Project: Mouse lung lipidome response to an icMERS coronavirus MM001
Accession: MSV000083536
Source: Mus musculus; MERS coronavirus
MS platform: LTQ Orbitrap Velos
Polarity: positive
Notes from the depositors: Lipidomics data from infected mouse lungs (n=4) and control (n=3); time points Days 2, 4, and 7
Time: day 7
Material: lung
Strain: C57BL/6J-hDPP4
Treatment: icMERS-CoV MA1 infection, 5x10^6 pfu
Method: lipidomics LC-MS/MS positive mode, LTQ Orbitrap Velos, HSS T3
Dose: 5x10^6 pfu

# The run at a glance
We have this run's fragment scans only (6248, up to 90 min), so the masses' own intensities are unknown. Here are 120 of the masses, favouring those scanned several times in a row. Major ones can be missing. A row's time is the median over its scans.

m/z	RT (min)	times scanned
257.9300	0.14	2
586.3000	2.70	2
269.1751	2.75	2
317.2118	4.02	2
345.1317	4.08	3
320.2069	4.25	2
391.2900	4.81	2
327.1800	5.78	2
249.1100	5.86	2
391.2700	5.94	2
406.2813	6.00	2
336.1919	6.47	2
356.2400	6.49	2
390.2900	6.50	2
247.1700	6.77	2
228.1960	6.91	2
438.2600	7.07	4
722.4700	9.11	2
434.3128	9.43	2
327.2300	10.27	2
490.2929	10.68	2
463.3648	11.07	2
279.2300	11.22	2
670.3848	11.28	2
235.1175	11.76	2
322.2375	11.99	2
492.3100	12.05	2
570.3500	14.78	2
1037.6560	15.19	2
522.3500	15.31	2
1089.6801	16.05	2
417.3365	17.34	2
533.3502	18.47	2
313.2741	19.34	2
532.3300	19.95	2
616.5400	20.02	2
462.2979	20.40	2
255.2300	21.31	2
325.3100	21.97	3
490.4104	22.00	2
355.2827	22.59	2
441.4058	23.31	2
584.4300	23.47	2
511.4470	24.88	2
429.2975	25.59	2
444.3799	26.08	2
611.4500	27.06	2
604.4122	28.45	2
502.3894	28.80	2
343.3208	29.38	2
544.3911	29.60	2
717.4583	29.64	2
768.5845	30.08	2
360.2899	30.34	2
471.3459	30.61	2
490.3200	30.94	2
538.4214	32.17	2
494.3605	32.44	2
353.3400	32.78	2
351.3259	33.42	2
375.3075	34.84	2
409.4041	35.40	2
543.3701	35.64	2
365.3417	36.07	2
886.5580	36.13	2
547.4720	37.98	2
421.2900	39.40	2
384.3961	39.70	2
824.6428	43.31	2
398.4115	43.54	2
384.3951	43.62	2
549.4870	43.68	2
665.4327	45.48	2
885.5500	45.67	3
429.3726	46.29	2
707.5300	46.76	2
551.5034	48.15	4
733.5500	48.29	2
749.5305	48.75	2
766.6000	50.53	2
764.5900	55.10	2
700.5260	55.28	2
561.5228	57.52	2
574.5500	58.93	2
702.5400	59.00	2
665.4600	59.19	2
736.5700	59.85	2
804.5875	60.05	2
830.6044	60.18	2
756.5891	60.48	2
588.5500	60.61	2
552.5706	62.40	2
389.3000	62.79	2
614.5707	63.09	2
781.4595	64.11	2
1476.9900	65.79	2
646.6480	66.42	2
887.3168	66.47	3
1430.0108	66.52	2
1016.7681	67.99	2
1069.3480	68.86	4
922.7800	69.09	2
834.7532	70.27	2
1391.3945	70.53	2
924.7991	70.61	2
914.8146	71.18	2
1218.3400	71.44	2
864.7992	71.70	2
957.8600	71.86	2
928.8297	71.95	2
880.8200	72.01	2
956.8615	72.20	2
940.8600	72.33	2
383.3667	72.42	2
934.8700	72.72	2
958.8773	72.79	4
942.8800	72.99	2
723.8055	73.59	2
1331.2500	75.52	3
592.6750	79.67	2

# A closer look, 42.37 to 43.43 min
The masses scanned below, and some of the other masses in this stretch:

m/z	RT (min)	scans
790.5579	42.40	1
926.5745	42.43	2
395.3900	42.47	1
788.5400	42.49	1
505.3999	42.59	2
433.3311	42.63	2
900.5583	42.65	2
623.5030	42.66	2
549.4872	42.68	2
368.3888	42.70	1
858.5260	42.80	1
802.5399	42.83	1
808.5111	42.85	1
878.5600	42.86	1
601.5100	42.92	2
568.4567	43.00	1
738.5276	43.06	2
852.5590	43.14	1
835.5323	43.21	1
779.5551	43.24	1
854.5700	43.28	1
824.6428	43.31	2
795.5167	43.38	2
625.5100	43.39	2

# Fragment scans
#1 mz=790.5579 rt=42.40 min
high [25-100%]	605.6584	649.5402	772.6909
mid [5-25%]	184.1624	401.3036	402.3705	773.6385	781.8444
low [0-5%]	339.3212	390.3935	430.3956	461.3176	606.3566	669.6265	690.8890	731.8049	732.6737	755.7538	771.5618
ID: Best ion formula, uncertain: C42H81NO10P+. Some main peaks are unassigned, so the spectrum may be mixed.

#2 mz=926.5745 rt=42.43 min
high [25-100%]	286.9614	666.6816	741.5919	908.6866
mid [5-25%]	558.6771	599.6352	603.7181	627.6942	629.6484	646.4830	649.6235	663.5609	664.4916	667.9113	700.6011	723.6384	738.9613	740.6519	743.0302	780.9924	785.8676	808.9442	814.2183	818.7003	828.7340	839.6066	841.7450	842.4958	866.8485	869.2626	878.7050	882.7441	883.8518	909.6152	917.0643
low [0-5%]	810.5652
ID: Best ion formula, uncertain: C49H85NO13P+.
Annotated peaks:
- m/z 842.4958 C47H73NO10P+
- m/z 810.5652 C45H81NO9P+
- m/z 646.4830 C35H69NO7P+

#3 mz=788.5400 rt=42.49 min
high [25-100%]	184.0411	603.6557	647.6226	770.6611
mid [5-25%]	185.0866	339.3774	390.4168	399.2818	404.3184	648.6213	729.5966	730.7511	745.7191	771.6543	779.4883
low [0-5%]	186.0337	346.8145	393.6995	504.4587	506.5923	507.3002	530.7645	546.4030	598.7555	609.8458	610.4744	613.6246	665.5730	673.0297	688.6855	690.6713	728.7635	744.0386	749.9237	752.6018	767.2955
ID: Best ion formula, uncertain: C42H79NO10P+. Some main peaks are unassigned, so the spectrum may be mixed.

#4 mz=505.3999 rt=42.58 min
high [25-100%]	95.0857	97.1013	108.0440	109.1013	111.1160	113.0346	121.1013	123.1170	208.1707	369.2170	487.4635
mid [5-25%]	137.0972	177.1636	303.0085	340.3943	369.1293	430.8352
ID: Low-mass fragments fit 137.0972 C9H13O+, 123.1170 C9H15+, 121.1013 C9H13+, 111.1160 C8H15+, 109.1013 C8H13+, 97.1013 C7H13+, 95.0857 C7H11+. Candidate ion formulas, none certain: C30H53N2O4+ 0.49. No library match.

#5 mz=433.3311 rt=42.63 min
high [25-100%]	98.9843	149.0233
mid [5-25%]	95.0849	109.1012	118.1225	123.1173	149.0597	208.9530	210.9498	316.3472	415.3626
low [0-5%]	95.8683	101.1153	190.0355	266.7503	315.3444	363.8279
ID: Best ion formula, uncertain: C27H45O4+.
Annotated peaks:
- m/z 149.0597 C9H9O2+
- m/z 149.0233 C8H5O3+
- m/z 123.1173 C9H15+
- m/z 109.1012 C8H13+
- m/z 95.0849 C7H11+
Possible structures for C27H44O4 [M+H]+ (probability):
- 2-O-decyl 1-O-nonyl benzene-1,2-dicarboxylate, CCCCCCCCCCOC(=O)c1ccccc1C(=O)OCCCCCCCCC, p=0.16
- something else, p=0.84

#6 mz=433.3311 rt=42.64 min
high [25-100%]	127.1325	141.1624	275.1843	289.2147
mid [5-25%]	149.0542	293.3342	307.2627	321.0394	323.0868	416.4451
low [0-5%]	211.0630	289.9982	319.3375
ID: Best ion formula, uncertain: C27H45O4+. Some main peaks are unassigned, so the spectrum may be mixed.

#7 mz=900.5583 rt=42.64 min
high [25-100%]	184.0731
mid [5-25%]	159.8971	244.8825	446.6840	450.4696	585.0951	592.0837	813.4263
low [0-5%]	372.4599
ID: Best ion formula, uncertain: C47H83NO13P+.
Annotated peaks:
- m/z 450.4696 C30H60NO+
- m/z 184.0731 C5H15NO4P+

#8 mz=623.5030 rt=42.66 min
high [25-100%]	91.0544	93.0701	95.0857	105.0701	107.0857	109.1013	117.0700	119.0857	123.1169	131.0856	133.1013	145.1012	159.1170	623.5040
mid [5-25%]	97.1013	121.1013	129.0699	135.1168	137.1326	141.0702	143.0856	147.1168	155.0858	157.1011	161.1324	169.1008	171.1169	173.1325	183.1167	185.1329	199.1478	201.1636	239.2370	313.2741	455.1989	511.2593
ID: Ion C41H67O4+, likely [M+H-H2O]+ of C41H68O5; structure open. Likely class: Glycerolipids.
Annotated peaks:
- m/z 623.5040 C41H67O4+ (precursor)
- m/z 313.2741 C19H37O3+
- m/z 239.2370 C16H31O+
- m/z 201.1636 C15H21+
- m/z 199.1478 C15H19+
- m/z 185.1329 C14H17+
- m/z 183.1167 C14H15+
- m/z 173.1325 C13H17+
- m/z 171.1169 C13H15+
- m/z 169.1008 C13H13+
- m/z 161.1324 C12H17+
- m/z 159.1170 C12H15+
- m/z 157.1011 C12H13+
- m/z 155.0858 C12H11+
- m/z 147.1168 C11H15+
- m/z 145.1012 C11H13+
- m/z 143.0856 C11H11+
- m/z 141.0702 C11H9+
- m/z 137.1326 C10H17+
- m/z 135.1168 C10H15+
- m/z 133.1013 C10H13+
- m/z 131.0856 C10H11+
- m/z 129.0699 C10H9+
- m/z 123.1169 C9H15+
- m/z 121.1013 C9H13+
- m/z 119.0857 C9H11+
- m/z 117.0700 C9H9+
- m/z 109.1013 C8H13+
- m/z 107.0857 C8H11+
- m/z 105.0701 C8H9+
- m/z 97.1013 C7H13+
- m/z 95.0857 C7H11+
- m/z 93.0701 C7H9+
- m/z 91.0544 C7H7+

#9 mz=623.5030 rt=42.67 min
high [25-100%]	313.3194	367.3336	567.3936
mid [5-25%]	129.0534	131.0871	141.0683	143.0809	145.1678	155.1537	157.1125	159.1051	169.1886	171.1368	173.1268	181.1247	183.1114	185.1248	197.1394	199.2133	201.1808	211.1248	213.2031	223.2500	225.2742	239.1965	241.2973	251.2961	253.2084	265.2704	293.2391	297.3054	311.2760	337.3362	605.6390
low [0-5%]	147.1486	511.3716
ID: The ion is C41H67O4+. This scan alone may not settle the call. Some main peaks are unassigned, so the spectrum may be mixed.

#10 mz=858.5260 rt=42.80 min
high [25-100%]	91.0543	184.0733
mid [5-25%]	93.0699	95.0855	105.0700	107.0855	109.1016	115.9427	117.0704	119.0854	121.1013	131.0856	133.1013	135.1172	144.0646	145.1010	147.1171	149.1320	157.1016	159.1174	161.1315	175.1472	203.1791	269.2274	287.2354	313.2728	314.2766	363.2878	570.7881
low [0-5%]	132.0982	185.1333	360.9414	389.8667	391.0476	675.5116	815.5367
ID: Ion C48H77NO10P+, likely [M+H]+ of C48H76NO10P; structure open.
Annotated peaks:
- m/z 675.5116 C41H72O5P+
- m/z 363.2878 C23H39O3+
- m/z 313.2728 C19H37O3+
- m/z 287.2354 C20H31O+
- m/z 269.2274 C20H29+
- m/z 203.1791 C15H23+
- m/z 185.1333 C14H17+
- m/z 184.0733 C5H15NO4P+
- m/z 175.1472 C13H19+
- m/z 161.1315 C12H17+
- m/z 159.1174 C12H15+
- m/z 157.1016 C12H13+
- m/z 149.1320 C11H17+
- m/z 147.1171 C11H15+
- m/z 145.1010 C11H13+
- m/z 144.0646 C6H10NO3+
- m/z 135.1172 C10H15+
- m/z 133.1013 C10H13+
- m/z 131.0856 C10H11+
- m/z 121.1013 C9H13+
- m/z 119.0854 C9H11+
- m/z 117.0704 C9H9+
- m/z 109.1016 C8H13+
- m/z 107.0855 C8H11+
- m/z 105.0700 C8H9+
- m/z 95.0855 C7H11+
- m/z 93.0699 C7H9+
- m/z 91.0543 C7H7+

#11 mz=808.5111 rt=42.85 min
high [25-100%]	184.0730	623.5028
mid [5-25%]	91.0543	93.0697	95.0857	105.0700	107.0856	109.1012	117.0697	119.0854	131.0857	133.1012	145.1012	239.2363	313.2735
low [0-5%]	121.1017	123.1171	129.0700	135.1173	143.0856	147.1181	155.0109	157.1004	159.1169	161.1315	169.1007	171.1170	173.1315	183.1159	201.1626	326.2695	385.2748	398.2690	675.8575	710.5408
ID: Lipid: PS 38:6 (C44H74NO10P, [M+H]+). Sum composition; the individual chains are not resolved.
Annotated peaks:
- m/z 385.2748 C25H37O3+
- m/z 326.2695 C19H36NO3+
- m/z 313.2735 C19H37O3+
- m/z 239.2363 C16H31O+
- m/z 161.1315 C12H17+
- m/z 159.1169 C12H15+
- m/z 155.0109 C3H8O5P+
- m/z 145.1012 C11H13+
- m/z 143.0856 C11H11+
- m/z 133.1012 C10H13+
- m/z 131.0857 C10H11+
- m/z 119.0854 C9H11+
- m/z 117.0697 C9H9+
- m/z 109.1012 C8H13+
- m/z 107.0856 C8H11+
- m/z 105.0700 C8H9+
- m/z 95.0857 C7H11+
- m/z 93.0697 C7H9+
- m/z 91.0543 C7H7+

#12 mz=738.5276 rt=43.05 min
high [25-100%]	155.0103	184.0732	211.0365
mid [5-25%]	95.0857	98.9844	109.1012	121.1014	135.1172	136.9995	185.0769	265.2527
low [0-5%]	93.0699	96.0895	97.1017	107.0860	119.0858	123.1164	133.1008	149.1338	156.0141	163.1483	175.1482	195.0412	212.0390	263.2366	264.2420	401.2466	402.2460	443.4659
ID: Low-mass fragments fit 135.1172 C10H15+, 121.1014 C9H13+, 109.1012 C8H13+, 95.0857 C7H11+. No confident formula. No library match.

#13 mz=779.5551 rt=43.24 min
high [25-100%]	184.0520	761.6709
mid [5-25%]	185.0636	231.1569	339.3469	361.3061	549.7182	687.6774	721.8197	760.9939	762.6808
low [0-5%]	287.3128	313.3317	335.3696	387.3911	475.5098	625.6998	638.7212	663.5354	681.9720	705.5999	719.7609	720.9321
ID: Tentatively the lipid PS 34:1 (C40H76NO10P, [M+NH4]+).
Annotated peaks:
- m/z 361.3061 C19H41N2O4+

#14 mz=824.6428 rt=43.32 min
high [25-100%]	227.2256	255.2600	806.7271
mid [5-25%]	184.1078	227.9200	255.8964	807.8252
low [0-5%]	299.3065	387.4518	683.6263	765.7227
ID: The ion is C44H90NO12+. This scan alone may not settle the call. Some main peaks are unassigned, so the spectrum may be mixed.

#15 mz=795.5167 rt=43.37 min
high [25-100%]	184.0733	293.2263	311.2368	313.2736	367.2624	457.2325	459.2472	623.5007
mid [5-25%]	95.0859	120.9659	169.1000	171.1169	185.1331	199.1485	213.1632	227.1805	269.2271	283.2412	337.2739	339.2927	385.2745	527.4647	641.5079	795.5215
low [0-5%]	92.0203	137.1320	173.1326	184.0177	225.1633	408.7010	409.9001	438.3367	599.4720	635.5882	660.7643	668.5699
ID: Low-mass fragments fit 171.1169 C13H15+, 95.0859 C7H11+. No confident formula. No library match.

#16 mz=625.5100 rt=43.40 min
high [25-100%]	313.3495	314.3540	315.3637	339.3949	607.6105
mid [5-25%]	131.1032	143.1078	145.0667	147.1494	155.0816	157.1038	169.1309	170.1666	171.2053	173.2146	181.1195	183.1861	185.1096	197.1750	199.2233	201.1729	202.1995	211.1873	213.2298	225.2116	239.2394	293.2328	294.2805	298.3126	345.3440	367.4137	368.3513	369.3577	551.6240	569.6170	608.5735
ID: Low-mass fragments fit 147.1494 C7H19N2O+, 143.1078 C8H15O2+. No confident formula. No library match.

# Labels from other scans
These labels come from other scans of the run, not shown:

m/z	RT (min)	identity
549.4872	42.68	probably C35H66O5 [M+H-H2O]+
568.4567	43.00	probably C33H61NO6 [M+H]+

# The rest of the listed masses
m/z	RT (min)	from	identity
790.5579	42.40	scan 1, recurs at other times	tentatively C42H81NO10P+ (the spectrum may be mixed) (perhaps background, or a peak's tail)
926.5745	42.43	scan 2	tentatively C49H85NO13P+
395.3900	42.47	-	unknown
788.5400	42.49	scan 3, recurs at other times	tentatively C42H79NO10P+ (the spectrum may be mixed) (perhaps background, or a peak's tail)
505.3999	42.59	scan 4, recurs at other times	unknown (perhaps background, or a peak's tail)
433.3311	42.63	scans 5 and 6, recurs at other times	tentatively C27H45O4+ (perhaps background, or a peak's tail)
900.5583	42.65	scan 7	tentatively C47H83NO13P+
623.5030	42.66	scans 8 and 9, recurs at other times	probably C41H68O5 [M+H-H2O]+ (perhaps background, or a peak's tail)
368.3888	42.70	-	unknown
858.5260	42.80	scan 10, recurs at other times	probably C48H76NO10P [M+H]+ (perhaps background, or a peak's tail)
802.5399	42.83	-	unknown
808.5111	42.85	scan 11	PS 38:6, C44H74NO10P [M+H]+
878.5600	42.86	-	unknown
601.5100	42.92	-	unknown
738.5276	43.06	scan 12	unknown
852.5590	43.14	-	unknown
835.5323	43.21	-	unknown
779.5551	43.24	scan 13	tentatively PS 34:1, C40H76NO10P [M+NH4]+
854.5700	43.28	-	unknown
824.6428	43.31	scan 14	probably C44H90NO12+ (the spectrum may be mixed)
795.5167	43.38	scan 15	unknown
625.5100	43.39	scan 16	unknown